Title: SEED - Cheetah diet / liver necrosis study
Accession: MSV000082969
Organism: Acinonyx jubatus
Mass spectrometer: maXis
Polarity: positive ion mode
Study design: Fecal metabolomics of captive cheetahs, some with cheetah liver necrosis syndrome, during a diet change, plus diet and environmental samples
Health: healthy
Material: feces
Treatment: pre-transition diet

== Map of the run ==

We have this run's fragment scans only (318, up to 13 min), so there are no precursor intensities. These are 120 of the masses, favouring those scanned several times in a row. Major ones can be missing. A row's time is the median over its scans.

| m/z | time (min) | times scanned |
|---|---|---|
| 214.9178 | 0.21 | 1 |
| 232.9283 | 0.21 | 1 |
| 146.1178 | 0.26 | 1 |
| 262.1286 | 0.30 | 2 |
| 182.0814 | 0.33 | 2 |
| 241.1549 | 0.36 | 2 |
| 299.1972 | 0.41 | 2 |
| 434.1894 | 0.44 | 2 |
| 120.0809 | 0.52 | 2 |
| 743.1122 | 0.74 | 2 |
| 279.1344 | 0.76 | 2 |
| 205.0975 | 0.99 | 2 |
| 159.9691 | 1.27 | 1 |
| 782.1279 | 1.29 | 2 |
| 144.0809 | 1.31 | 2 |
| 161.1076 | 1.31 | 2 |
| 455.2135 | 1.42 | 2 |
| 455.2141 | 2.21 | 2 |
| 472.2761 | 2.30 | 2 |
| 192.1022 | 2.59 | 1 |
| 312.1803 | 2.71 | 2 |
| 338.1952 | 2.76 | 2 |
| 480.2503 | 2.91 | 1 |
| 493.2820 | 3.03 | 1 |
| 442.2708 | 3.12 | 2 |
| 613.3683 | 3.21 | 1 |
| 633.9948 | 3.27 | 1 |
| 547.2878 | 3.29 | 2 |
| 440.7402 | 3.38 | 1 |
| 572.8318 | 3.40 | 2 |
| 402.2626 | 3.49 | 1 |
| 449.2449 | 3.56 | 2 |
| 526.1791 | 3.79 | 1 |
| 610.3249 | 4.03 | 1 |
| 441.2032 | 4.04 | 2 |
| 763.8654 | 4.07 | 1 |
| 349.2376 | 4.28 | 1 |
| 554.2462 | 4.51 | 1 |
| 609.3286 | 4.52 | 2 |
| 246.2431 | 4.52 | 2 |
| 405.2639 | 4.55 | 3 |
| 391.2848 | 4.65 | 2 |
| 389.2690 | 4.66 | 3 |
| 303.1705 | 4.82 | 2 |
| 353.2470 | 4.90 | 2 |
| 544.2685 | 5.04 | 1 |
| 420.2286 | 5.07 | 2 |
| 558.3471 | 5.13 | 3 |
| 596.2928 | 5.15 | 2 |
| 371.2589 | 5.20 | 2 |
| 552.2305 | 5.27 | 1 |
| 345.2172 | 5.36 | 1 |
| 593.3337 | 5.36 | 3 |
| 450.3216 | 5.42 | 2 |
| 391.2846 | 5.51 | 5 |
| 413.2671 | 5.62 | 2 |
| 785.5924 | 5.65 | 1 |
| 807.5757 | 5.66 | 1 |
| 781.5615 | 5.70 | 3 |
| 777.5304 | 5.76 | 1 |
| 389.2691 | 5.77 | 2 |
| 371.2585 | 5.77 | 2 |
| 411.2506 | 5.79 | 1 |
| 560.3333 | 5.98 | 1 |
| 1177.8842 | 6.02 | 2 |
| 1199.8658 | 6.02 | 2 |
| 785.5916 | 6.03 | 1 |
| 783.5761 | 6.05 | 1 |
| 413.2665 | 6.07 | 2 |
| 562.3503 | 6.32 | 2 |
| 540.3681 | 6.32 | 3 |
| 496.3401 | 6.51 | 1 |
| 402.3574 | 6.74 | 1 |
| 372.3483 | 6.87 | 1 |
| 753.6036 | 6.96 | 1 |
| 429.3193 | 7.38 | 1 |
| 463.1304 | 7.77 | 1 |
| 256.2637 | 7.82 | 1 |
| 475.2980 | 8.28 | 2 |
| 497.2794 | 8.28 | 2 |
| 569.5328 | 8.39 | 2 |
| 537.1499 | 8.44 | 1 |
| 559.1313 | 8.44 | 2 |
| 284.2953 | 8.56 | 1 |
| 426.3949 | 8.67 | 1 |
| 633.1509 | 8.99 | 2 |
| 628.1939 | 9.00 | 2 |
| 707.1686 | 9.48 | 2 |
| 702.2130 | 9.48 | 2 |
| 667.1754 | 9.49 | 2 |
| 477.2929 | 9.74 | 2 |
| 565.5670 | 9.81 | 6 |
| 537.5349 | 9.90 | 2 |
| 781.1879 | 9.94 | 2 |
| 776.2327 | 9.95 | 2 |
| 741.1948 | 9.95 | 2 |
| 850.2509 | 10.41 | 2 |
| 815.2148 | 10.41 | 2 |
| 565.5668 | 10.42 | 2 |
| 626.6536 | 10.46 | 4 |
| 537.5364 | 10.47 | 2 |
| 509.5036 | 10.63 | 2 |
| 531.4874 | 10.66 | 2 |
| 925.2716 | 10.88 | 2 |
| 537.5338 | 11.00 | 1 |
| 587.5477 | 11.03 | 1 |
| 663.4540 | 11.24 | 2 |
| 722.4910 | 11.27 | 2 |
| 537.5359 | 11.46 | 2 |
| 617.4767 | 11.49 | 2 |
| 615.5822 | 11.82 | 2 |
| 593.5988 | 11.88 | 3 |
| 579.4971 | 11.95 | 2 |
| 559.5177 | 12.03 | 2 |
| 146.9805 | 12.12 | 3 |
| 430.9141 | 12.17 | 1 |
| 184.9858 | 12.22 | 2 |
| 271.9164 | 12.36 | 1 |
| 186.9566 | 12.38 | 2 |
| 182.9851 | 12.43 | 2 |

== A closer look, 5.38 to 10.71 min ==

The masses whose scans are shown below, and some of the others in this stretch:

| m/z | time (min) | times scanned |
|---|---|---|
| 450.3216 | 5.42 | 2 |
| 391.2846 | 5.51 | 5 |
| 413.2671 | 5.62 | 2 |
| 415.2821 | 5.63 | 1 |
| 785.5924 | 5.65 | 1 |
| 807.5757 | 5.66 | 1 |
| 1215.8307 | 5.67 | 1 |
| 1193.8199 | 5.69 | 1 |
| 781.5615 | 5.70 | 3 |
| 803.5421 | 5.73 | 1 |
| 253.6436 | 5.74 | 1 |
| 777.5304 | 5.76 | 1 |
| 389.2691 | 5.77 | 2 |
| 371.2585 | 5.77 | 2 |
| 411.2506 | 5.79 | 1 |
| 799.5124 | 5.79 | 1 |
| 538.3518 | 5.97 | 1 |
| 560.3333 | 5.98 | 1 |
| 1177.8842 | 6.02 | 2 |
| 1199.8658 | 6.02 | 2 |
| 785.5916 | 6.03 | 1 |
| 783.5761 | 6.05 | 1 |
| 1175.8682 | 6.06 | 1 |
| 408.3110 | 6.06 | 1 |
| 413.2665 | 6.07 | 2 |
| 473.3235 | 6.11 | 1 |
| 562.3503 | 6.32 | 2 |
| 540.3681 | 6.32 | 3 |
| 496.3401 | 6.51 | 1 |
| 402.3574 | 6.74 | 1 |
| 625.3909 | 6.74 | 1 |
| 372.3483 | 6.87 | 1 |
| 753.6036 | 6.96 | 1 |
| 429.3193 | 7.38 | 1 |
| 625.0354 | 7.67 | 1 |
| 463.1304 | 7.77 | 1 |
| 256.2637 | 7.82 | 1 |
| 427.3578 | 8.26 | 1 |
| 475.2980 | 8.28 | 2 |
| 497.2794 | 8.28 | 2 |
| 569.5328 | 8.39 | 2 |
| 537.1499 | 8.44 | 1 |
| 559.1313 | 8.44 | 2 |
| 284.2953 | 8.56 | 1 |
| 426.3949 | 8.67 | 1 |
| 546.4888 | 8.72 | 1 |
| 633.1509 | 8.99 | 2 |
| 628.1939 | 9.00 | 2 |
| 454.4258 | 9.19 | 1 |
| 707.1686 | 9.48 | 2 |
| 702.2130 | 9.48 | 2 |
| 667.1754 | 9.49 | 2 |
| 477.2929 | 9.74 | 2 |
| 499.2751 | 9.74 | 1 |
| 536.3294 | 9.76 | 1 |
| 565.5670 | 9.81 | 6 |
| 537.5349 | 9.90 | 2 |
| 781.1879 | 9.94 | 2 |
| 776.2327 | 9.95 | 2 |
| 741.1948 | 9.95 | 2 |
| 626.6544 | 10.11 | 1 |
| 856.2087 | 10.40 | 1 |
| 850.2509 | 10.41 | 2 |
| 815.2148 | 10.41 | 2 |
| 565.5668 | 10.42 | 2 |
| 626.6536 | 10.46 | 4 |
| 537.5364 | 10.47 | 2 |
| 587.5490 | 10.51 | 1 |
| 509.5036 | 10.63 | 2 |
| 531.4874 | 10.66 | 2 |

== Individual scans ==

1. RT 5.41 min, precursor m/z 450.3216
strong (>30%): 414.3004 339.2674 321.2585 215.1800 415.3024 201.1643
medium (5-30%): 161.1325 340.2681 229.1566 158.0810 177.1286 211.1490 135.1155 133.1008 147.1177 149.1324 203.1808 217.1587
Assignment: [M+H]+ of C26H43NO5, probably Glycoursodeoxycholic acid, CC(CCC(=O)NCC(=O)O)C1CCC2C3C(O)CC4CC(O)CCC4(C)C3CCC12C. Class: Steroids and steroid derivatives.
Chance of each structure for C26H43NO5 [M+H]+:
- Glycoursodeoxycholic acid, CC(CCC(=O)NCC(=O)O)C1CCC2C3C(O)CC4CC(O)CCC4(C)C3CCC12C (81%)
- glycodeoxycholic acid, CC(CCC(=O)NCC(=O)O)C1CCC2C3CCC4CC(O)CCC4(C)C3CC(O)C12C (3%)
- not listed (16%)
Peak formulas, by exact mass:
- m/z 133.1008 C10H13+
- m/z 147.1177 C11H15+
- m/z 149.1324 C11H17+
- m/z 158.0810 C7H12NO3+
- m/z 161.1325 C12H17+
- m/z 177.1286 C12H17O+
- m/z 201.1643 C15H21+
- m/z 203.1808 C15H23+
- m/z 211.1490 C16H19+
- m/z 215.1800 C16H23+
- m/z 217.1587 C15H21O+
- m/z 321.2585 C24H33+
- m/z 414.3004 C26H40NO3+ (loss of 2 H2O)

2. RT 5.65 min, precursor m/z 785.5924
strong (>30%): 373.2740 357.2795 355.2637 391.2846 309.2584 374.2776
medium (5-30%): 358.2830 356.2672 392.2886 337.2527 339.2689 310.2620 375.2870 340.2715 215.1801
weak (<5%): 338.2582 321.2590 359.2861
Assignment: Tentative composition C48H81O8+.
Peak formulas, by exact mass:
- m/z 215.1801 C16H23+
- m/z 309.2584 C23H33+
- m/z 321.2590 C24H33+
- m/z 337.2527 C24H33O+
- m/z 339.2689 C24H35O+
- m/z 355.2637 C24H35O2+
- m/z 357.2795 C24H37O2+
- m/z 373.2740 C24H37O3+
- m/z 391.2846 C24H39O4+

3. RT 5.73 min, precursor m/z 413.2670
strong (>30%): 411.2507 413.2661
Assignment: The ion is C24H38NaO4+. This scan alone may not settle the call.

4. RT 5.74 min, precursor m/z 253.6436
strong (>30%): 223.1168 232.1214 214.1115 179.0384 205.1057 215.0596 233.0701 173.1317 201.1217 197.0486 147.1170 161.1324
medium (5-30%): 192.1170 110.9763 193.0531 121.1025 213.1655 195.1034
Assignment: Not annotated.

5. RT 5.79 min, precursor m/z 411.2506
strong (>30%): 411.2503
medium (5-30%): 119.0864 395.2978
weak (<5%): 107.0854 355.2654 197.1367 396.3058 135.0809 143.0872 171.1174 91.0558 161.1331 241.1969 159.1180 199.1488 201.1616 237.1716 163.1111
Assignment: [M+Na]+ of C24H36O4; best candidate, uncertain: 3,12-Diketocholanic acid, CC(CCC(=O)O)C1CCC2C3CCC4CC(=O)CCC4(C)C3CC(=O)C12C. Class: Steroids and steroid derivatives. This scan alone may not settle the call.
Chance of each structure for C24H36O4 [M+Na]+:
- 3,12-Diketocholanic acid, CC(CCC(=O)O)C1CCC2C3CCC4CC(=O)CCC4(C)C3CC(=O)C12C (56%)
- CC(C=CC(=O)O)C1CCC2C3C(=O)CC4CC(O)CCC4(C)C3CCC12C (6%)
- not listed (38%)
Peak formulas, by exact mass:
- m/z 107.0854 C8H11+
- m/z 119.0864 C9H11+
- m/z 135.0809 C9H11O+
- m/z 159.1180 C12H15+
- m/z 161.1331 C12H17+
- m/z 163.1111 C11H15O+
- m/z 171.1174 C13H15+
- m/z 199.1488 C15H19+
- m/z 411.2503 C24H36NaO4+ (precursor)

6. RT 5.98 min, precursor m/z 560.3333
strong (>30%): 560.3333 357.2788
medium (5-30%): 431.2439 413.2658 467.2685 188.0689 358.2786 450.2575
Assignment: Likely formula C33H47NO5 ([M+Na]+, ion C33H47NNaO5+). Class: Steroids and steroid derivatives. This ion alone may not settle the call.
Peak formulas, by exact mass:
- m/z 188.0689 C9H11NNaO2+
- m/z 357.2788 C24H37O2+
- m/z 413.2658 C24H38NaO4+ (loss of C9H9NO)
- m/z 431.2439 C26H34NNaO3+•
- m/z 467.2685 C28H37NO5+•
- m/z 560.3333 C33H47NNaO5+ (precursor)

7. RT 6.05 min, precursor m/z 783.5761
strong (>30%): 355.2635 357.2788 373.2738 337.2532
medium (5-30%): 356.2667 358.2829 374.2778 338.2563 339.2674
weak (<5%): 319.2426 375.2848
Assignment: Tentatively CC(CCC(=O)O)C1CCC2C3C(O)CC4CC(OC(=O)CCC(C)C5CCC6C7C(O)CC8CC(O)CCC8(C)C7CC(O)C56C)CCC4(C)C3CCC12C or a related isomer (C48H78O8, [M+H]+).
Chance of each structure for C48H78O8 [M+H]+:
- CC(CCC(=O)O)C1CCC2C3C(O)CC4CC(OC(=O)CCC(C)C5CCC6C7C(O)CC8CC(O)CCC8(C)C7CC(O)C56C)CCC4(C)C3CCC12C (38%)
- CC(CCC(=O)OC1CCC2(C)C(C1)CC(O)C1C2CC(O)C2(C)C(C(C)CCC(=O)O)CCC12)C1CCC2C3CCC4CC(O)CCC4(C)C3CC(O)C12C (10%)
- CC(CCC(=O)OC1CCC2(C)C(C1)CC(O)C1C2CC(O)C2(C)C(C(C)CCC(=O)O)CCC12)C1CCC2C3C(O)CC4CC(O)CCC4(C)C3CCC12C (7%)
- not listed (45%)
Peak formulas, by exact mass:
- m/z 319.2426 C24H31+
- m/z 337.2532 C24H33O+
- m/z 355.2635 C24H35O2+
- m/z 357.2788 C24H37O2+
- m/z 373.2738 C24H37O3+

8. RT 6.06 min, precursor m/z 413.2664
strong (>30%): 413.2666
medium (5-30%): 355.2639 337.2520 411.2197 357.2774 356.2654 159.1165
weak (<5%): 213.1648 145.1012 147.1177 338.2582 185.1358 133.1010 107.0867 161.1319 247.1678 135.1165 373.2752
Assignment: Likely formula C24H38O4 ([M+Na]+, ion C24H38NaO4+). Class: Steroids and steroid derivatives.
Peak formulas, by exact mass:
- m/z 107.0867 C8H11+
- m/z 133.1010 C10H13+
- m/z 135.1165 C10H15+
- m/z 145.1012 C11H13+
- m/z 147.1177 C11H15+
- m/z 159.1165 C12H15+
- m/z 161.1319 C12H17+
- m/z 213.1648 C16H21+
- m/z 247.1678 C14H24NaO2+ (loss of C10H14O2)
- m/z 337.2520 C22H34NaO+ (loss of C2H4O3)
- m/z 355.2639 C24H35O2+
- m/z 357.2774 C22H38NaO2+ (loss of C2O2)
- m/z 373.2752 C24H37O3+ (loss of HNaO)
- m/z 413.2666 C24H38NaO4+ (precursor)

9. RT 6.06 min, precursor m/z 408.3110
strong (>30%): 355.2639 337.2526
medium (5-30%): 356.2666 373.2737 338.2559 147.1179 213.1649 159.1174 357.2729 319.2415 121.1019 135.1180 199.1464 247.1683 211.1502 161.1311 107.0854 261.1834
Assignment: Comes out with scan 8, and the two masses fit one molecule, C24H38O4, as [M+Na]+ there and [M+NH4]+ here. Tentatively 7alpha-hydroxy-3-oxo-5beta-cholan-24-oate, CC(CCC(=O)O)C1CCC2C3C(O)CC4CC(=O)CCC4(C)C3CCC12C or a related isomer (C24H38O4, [M+NH4]+). Class: Steroids and steroid derivatives.
Chance of each structure for C24H38O4 [M+NH4]+:
- 7alpha-hydroxy-3-oxo-5beta-cholan-24-oate, CC(CCC(=O)O)C1CCC2C3C(O)CC4CC(=O)CCC4(C)C3CCC12C (41%)
- 12alpha-hydroxy-3-oxo-5beta-cholan-24-oate, CC(CCC(=O)O)C1CCC2C3CCC4CC(=O)CCC4(C)C3CC(O)C12C (24%)
- 3beta-Hydroxy-11-oxo-5beta-cholan-24-oic Acid, CC(CCC(=O)O)C1CCC2C3CCC4CC(O)CCC4(C)C3C(=O)CC12C (6%)
- CC(CCC(=O)O)C1CCC2C3CC(=O)C4CC(O)CCC4(C)C3CCC12C (5%)
- not listed (24%)
Peak formulas, by exact mass:
- m/z 107.0854 C8H11+
- m/z 121.1019 C9H13+
- m/z 135.1180 C10H15+
- m/z 147.1179 C11H15+
- m/z 159.1174 C12H15+
- m/z 213.1649 C16H21+
- m/z 337.2526 C24H33O+
- m/z 355.2639 C24H35O2+ (loss of 2 H2O + NH3)
- m/z 373.2737 C24H37O3+ (loss of H2O + NH3)

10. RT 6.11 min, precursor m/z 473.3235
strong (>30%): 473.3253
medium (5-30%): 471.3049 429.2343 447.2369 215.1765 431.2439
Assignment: Tentative composition C27H46NaO5+. This scan alone may not settle the call.

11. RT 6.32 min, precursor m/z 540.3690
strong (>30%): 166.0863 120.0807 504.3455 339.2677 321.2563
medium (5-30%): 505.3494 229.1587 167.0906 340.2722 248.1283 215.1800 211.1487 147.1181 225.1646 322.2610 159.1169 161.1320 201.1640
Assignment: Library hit: Phe-DCA; C33H49NO5; [M+H]+; CC(CCC(=O)NC(Cc1ccccc1)C(=O)O)C1CCC2C3CCC4CC(O)CCC4(C)C3CC(O)C12C. The isomer Phenylalanine conjugated chenodeoxycholic acid (CC(CCC(=O)NC(Cc1ccccc1)C(=O)O)C1CCC2C3C(O)CC4CC(O)CCC4(C)C3CCC12C) fits about as well.
Peak formulas, by exact mass:
- m/z 120.0807 C8H10N+
- m/z 147.1181 C11H15+
- m/z 159.1169 C12H15+
- m/z 161.1320 C12H17+
- m/z 166.0863 C9H12NO2+
- m/z 201.1640 C15H21+
- m/z 211.1487 C16H19+
- m/z 215.1800 C16H23+
- m/z 225.1646 C17H21+
- m/z 229.1587 C16H21O+
- m/z 248.1283 C14H18NO3+

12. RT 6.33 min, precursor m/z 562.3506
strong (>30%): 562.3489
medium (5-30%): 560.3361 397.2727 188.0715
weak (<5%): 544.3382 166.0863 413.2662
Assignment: Comes out with scan 11, and the two masses fit one molecule, C33H49NO5, as [M+H]+ there and [M+Na]+ here. That would make the ion C33H49NNaO5+.

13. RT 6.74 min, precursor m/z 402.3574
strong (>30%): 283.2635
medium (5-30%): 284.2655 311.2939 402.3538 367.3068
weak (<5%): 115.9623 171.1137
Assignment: Tentative composition C23H48NO4+.
Peak formulas, by exact mass:
- m/z 283.2635 C18H35O2+ (loss of C5H13NO2)
- m/z 402.3538 C23H48NO4+ (precursor)

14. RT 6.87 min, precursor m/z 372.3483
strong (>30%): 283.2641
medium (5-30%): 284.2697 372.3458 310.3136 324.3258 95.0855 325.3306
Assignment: Likely 2-hexadecanoyloxyethyl-(2-hydroxyethyl)-dimethylazanium, CCCCCCCCCCCCCCCC(=O)OCC[N+](C)(C)CCO or a close isomer (C22H46NO3, [M]+).
Peak formulas, by exact mass:
- m/z 95.0855 C7H11+
- m/z 283.2641 C18H35O2+ (loss of C4H11NO)
- m/z 324.3258 C21H42NO+ (loss of CH4O2)
- m/z 372.3458 C22H46NO3+ (precursor)

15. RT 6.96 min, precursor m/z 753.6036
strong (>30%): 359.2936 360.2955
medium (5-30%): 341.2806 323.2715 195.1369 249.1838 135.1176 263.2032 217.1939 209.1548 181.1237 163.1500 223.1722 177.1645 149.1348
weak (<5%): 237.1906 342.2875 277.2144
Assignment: The ion is C48H81O6+. This scan alone may not settle the call.

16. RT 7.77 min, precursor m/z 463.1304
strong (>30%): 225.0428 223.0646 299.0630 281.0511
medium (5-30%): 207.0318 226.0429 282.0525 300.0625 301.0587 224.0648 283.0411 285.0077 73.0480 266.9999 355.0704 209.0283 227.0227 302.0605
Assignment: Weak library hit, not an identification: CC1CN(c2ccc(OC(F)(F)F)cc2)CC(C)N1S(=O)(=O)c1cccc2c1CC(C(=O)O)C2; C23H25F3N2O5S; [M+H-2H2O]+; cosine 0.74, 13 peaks.

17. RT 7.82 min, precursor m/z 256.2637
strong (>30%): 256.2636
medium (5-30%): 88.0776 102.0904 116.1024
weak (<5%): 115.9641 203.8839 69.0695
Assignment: The ion is C16H34NO+. This scan alone may not settle the call.

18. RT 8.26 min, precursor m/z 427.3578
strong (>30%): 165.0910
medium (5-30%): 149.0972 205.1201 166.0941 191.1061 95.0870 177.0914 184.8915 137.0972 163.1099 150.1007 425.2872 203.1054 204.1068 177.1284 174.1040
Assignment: Likely formula C29H46O2 ([M+H]+, ion C29H47O2+). Class: Prenol lipids. This scan alone may not settle the call.
Peak formulas, by exact mass:
- m/z 137.0972 C9H13O+
- m/z 149.0972 C10H13O+
- m/z 165.0910 C10H13O2+
- m/z 177.0914 C11H13O2+
- m/z 177.1284 C12H17O+
- m/z 191.1061 C12H15O2+

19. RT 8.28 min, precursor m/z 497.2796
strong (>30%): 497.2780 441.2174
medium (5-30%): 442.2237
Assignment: [M+Na]+ of C28H43O4P; best candidate, uncertain: bis(2,4-ditert-butylphenyl) hydrogen phosphate, CC(C)(C)c1ccc(OP(=O)(O)Oc2ccc(C(C)(C)C)cc2C(C)(C)C)c(C(C)(C)C)c1. Class: Organic phosphoric acids and derivatives. This ion alone may not settle the call.
Peak formulas, by exact mass:
- m/z 441.2174 C24H35NaO4P+ (loss of C4H8)
- m/z 497.2780 C28H43NaO4P+ (precursor)

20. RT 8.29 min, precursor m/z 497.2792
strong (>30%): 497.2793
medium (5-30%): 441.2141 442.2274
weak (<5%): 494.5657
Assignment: The ion is C28H43NaO4P+. This ion alone may not settle the call.

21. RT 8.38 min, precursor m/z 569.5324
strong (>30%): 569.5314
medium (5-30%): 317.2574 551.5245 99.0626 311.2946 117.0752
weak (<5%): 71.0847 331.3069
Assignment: Reads as inorganic or metal-containing ion. This scan alone may not settle the call.

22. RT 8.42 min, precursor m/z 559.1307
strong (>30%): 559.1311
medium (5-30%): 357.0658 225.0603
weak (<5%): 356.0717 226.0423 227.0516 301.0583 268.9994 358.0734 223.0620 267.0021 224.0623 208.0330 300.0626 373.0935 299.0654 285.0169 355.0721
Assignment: Reads as siloxane background ion. This scan alone may not settle the call.

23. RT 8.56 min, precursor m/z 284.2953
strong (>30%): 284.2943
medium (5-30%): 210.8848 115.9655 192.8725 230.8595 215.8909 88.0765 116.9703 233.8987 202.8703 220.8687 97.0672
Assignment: Reads as inorganic or metal-containing ion.

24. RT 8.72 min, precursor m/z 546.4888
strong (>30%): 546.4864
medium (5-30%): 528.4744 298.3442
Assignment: Tentative composition C35H64NO3+. This scan alone may not settle the call.

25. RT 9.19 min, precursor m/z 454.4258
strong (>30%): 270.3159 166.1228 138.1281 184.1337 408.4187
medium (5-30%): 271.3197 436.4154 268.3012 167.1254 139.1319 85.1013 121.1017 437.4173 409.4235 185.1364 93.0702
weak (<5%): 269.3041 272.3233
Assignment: Tentatively 10-(octadecylamino)-10-oxodecanoic acid, CCCCCCCCCCCCCCCCCCNC(=O)CCCCCCCCC(=O)O or a related isomer (C28H55NO3, [M+H]+). Class: Fatty Acyls.
Peak formulas, by exact mass:
- m/z 85.1013 C6H13+
- m/z 93.0702 C7H9+
- m/z 121.1017 C9H13+
- m/z 138.1281 C9H16N+
- m/z 166.1228 C10H16NO+
- m/z 184.1337 C10H18NO2+
- m/z 268.3012 C18H38N+ (loss of C10H18O3)
- m/z 270.3159 C18H40N+ (loss of C10H16O3)
- m/z 436.4154 C28H54NO2+ (loss of H2O)

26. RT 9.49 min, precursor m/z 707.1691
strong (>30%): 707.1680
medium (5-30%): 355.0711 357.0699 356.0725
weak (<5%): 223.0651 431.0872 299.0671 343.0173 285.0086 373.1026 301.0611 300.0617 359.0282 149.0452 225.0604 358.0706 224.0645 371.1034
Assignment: Reads as siloxane background ion. This scan alone may not settle the call.

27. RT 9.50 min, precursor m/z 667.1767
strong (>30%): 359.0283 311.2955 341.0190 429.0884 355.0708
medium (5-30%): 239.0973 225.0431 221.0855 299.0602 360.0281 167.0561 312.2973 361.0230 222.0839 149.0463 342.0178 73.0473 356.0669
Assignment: Reads as siloxane background ion.

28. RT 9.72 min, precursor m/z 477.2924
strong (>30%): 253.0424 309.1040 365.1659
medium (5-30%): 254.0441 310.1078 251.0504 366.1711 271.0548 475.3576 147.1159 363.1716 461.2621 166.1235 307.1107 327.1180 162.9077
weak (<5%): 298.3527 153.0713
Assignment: Small ions: 166.1235 C10H16NO+. Formula candidates: C31H42O2P+, score 0.23.

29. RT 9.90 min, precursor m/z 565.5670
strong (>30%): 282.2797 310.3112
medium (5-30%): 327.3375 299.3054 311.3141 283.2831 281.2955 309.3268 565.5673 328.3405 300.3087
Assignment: Likely N-[2-(hexadecanoylamino)ethyl]octadecanamide, CCCCCCCCCCCCCCCCCC(=O)NCCNC(=O)CCCCCCCCCCCCCCC or a close isomer (C36H72N2O2, [M+H]+). Class: Fatty Acyls.
Peak formulas, by exact mass:
- m/z 281.2955 C18H37N2+
- m/z 282.2797 C18H36NO+
- m/z 299.3054 C18H39N2O+
- m/z 309.3268 C20H41N2+
- m/z 310.3112 C20H40NO+
- m/z 327.3375 C20H43N2O+
- m/z 565.5673 C36H73N2O2+ (precursor)

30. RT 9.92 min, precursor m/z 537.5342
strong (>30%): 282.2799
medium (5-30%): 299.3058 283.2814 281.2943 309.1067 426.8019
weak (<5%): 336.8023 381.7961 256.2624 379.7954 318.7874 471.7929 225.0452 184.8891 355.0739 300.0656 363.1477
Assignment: Tentatively N-[2-(hexadecanoylamino)ethyl]hexadecanamide, CCCCCCCCCCCCCCCC(=O)NCCNC(=O)CCCCCCCCCCCCCCC or a related isomer (C34H68N2O2, [M+H]+). Class: Fatty Acyls.
Peak formulas, by exact mass:
- m/z 282.2799 C18H36NO+
- m/z 299.3058 C18H39N2O+

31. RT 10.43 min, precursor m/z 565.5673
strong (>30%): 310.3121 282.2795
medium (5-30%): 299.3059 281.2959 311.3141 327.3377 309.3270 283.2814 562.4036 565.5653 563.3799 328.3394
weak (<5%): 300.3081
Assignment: Likely N-[2-(hexadecanoylamino)ethyl]octadecanamide, CCCCCCCCCCCCCCCCCC(=O)NCCNC(=O)CCCCCCCCCCCCCCC or a close isomer (C36H72N2O2, [M+H]+). Class: Fatty Acyls.
Peak formulas, by exact mass:
- m/z 281.2959 C18H37N2+
- m/z 282.2795 C18H36NO+
- m/z 299.3059 C18H39N2O+
- m/z 309.3270 C20H41N2+
- m/z 310.3121 C20H40NO+
- m/z 327.3377 C20H43N2O+
- m/z 565.5653 C36H73N2O2+ (precursor)

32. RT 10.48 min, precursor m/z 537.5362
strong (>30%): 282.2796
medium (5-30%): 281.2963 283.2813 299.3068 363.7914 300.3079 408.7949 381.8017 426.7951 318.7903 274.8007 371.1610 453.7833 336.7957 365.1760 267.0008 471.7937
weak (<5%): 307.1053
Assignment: Tentatively N-[2-(hexadecanoylamino)ethyl]hexadecanamide, CCCCCCCCCCCCCCCC(=O)NCCNC(=O)CCCCCCCCCCCCCCC or a related isomer (C34H68N2O2, [M+H]+). Class: Fatty Acyls.
Peak formulas, by exact mass:
- m/z 281.2963 C18H37N2+
- m/z 282.2796 C18H36NO+
- m/z 299.3068 C18H39N2O+

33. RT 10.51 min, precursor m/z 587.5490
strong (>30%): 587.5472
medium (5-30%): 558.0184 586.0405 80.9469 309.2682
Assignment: Reads as inorganic or metal-containing ion. This scan alone may not settle the call.

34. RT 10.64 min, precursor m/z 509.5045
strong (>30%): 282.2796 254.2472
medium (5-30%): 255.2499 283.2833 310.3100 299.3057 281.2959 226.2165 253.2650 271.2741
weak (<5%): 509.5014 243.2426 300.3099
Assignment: Tentatively N-[2-(tetradecanoylamino)ethyl]hexadecanamide, CCCCCCCCCCCCCCCC(=O)NCCNC(=O)CCCCCCCCCCCCC or a related isomer (C32H64N2O2, [M+H]+). Class: Fatty Acyls.
Peak formulas, by exact mass:
- m/z 226.2165 C14H28NO+
- m/z 253.2650 C16H33N2+
- m/z 271.2741 C16H35N2O+
- m/z 281.2959 C18H37N2+
- m/z 282.2796 C18H36NO+
- m/z 299.3057 C18H39N2O+
- m/z 310.3100 C20H40NO+ (loss of C12H25NO)
- m/z 509.5014 C32H65N2O2+ (precursor)

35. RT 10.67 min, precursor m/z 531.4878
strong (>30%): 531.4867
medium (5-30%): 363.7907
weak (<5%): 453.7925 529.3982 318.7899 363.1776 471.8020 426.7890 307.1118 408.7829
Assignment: Elutes with scan 34, and together they fit one molecule, C32H64N2O2, as [M+H]+ there and [M+Na]+ here. So this ion is probably C32H64N2NaO2+.

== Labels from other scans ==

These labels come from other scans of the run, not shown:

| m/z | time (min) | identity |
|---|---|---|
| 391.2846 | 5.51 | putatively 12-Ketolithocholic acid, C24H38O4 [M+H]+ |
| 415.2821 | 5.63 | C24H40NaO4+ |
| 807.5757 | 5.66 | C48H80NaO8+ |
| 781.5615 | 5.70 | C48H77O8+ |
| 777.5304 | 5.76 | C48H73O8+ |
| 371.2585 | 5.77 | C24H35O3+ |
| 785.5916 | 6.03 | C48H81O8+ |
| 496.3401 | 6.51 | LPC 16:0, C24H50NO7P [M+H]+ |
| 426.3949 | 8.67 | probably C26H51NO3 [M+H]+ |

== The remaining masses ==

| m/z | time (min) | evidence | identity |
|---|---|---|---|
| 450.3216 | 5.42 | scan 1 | likely Glycoursodeoxycholic acid, C26H43NO5 [M+H]+ |
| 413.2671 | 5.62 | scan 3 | probably C24H38NaO4+ |
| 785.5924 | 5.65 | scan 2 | tentatively C48H81O8+ |
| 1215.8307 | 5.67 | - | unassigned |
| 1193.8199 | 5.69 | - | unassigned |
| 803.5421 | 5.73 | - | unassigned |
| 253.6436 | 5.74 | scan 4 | unassigned |
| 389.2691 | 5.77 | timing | probably [M+H]+ of the molecule that gives 411.2506 (tentatively 3,12-Diketocholanic acid) |
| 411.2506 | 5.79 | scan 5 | tentatively 3,12-Diketocholanic acid, C24H36O4 [M+Na]+ |
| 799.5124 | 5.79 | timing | probably [2M+Na]+ of the molecule that gives 411.2506 (tentatively 3,12-Diketocholanic acid) |
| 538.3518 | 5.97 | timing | probably [M+H]+ of the molecule that gives 560.3333 (C33H47NO5) |
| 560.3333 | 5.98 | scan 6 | probably C33H47NO5 [M+Na]+ |
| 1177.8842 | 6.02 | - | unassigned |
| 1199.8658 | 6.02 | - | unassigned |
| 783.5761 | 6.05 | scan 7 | tentatively CC(CCC(=O)O)C1CCC2C3C(O)CC4CC(OC(=O)CCC(C)C5CCC6C7C(O)CC8CC(O)CCC8(C)C7CC(O)C56C)CCC4(C)C3CCC12C or an isomer, C48H78O8 [M+H]+ |
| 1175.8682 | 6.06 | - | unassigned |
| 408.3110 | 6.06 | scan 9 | tentatively 7alpha-hydroxy-3-oxo-5beta-cholan-24-oate or an isomer, C24H38O4 [M+NH4]+ |
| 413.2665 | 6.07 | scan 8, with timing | probably [M+Na]+ of the molecule that gives 408.3110 (tentatively 7alpha-hydroxy-3-oxo-5beta-cholan-24-oate or an isomer) |
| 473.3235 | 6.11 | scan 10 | tentatively C27H46NaO5+ |
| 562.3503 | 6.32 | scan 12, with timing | probably [M+Na]+ of the molecule that gives 540.3681 (putatively Phe-DCA or an isomer) |
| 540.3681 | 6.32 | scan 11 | putatively Phe-DCA or an isomer, C33H49NO5 [M+H]+ |
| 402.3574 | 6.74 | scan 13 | tentatively C23H48NO4+ |
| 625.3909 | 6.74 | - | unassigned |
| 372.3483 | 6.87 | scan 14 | likely 2-hexadecanoyloxyethyl-(2-hydroxyethyl)-dimethylazanium or an isomer, C22H46NO3 [M]+ |
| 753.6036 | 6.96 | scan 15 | probably C48H81O6+ |
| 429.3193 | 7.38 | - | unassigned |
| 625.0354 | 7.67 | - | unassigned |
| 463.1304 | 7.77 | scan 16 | unassigned |
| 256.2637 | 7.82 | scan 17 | probably C16H34NO+ |
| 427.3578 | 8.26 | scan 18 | probably C29H46O2 [M+H]+ |
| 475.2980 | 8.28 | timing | probably [M+H]+ of the molecule that gives 497.2794 (C28H43O4P), usually a lab contaminant |
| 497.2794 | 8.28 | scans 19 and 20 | tentatively bis(2,4-ditert-butylphenyl) hydrogen phosphate, C28H43O4P [M+Na]+, usually a lab contaminant |
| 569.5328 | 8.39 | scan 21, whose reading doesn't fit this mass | unassigned |
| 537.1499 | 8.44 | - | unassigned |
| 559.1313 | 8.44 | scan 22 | probably a siloxane background ion |
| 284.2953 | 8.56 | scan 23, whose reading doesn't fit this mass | unassigned |
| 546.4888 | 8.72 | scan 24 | tentatively C35H64NO3+ |
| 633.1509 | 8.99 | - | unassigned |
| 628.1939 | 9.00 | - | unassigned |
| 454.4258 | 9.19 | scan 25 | tentatively 10-(octadecylamino)-10-oxodecanoic acid or an isomer, C28H55NO3 [M+H]+, usually a lab contaminant |
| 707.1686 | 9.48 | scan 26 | probably a siloxane background ion |
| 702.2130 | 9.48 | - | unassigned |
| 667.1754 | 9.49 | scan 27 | probably a siloxane background ion |
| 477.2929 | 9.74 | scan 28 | unassigned |
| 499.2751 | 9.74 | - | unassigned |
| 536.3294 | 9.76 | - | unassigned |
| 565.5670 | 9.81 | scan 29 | likely N-[2-(hexadecanoylamino)ethyl]octadecanamide or an isomer, C36H72N2O2 [M+H]+, usually a lab contaminant |
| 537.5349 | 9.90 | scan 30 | tentatively N-[2-(hexadecanoylamino)ethyl]hexadecanamide or an isomer, C34H68N2O2 [M+H]+, usually a lab contaminant |
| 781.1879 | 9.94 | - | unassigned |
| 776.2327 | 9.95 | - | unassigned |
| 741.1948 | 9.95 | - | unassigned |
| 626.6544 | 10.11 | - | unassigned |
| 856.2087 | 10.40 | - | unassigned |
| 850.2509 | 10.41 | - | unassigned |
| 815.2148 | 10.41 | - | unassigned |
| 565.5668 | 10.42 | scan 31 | likely N-[2-(hexadecanoylamino)ethyl]octadecanamide or an isomer, C36H72N2O2 [M+H]+, usually a lab contaminant |
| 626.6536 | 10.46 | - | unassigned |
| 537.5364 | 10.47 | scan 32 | tentatively N-[2-(hexadecanoylamino)ethyl]hexadecanamide or an isomer, C34H68N2O2 [M+H]+, usually a lab contaminant |
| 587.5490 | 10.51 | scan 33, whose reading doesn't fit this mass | unassigned |
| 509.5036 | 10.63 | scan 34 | tentatively N-[2-(tetradecanoylamino)ethyl]hexadecanamide or an isomer, C32H64N2O2 [M+H]+, usually a lab contaminant |
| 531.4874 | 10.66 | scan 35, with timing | probably [M+Na]+ of the molecule that gives 509.5036 (C32H64N2O2), usually a lab contaminant |

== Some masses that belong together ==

- At 5.79 min, 3 masses probably come from one molecule, tentatively 3,12-Diketocholanic acid (C24H36O4): 411.2506 [M+Na]+, 389.2691 [M+H]+ and 799.5124 [2M+Na]+.
- At 5.98 min, 2 masses probably come from one molecule, C33H47NO5: 560.3333 [M+Na]+ and 538.3518 [M+H]+.
- At 6.06 min, 2 masses probably come from one molecule, tentatively 7alpha-hydroxy-3-oxo-5beta-cholan-24-oate or an isomer (C24H38O4): 408.3110 [M+NH4]+ and 413.2665 [M+Na]+.
- At 6.32 min, 2 masses probably come from one molecule, putatively Phe-DCA or an isomer (C33H49NO5): 540.3681 [M+H]+ and 562.3503 [M+Na]+.
- At 8.28 min, 2 masses probably come from one molecule, tentatively bis(2,4-ditert-butylphenyl) hydrogen phosphate (C28H43O4P), usually a lab contaminant: 497.2794 [M+Na]+ and 475.2980 [M+H]+.
- At 10.63 min, 2 masses probably come from one molecule, tentatively N-[2-(tetradecanoylamino)ethyl]hexadecanamide or an isomer (C32H64N2O2), usually a lab contaminant: 509.5036 [M+H]+ and 531.4874 [M+Na]+.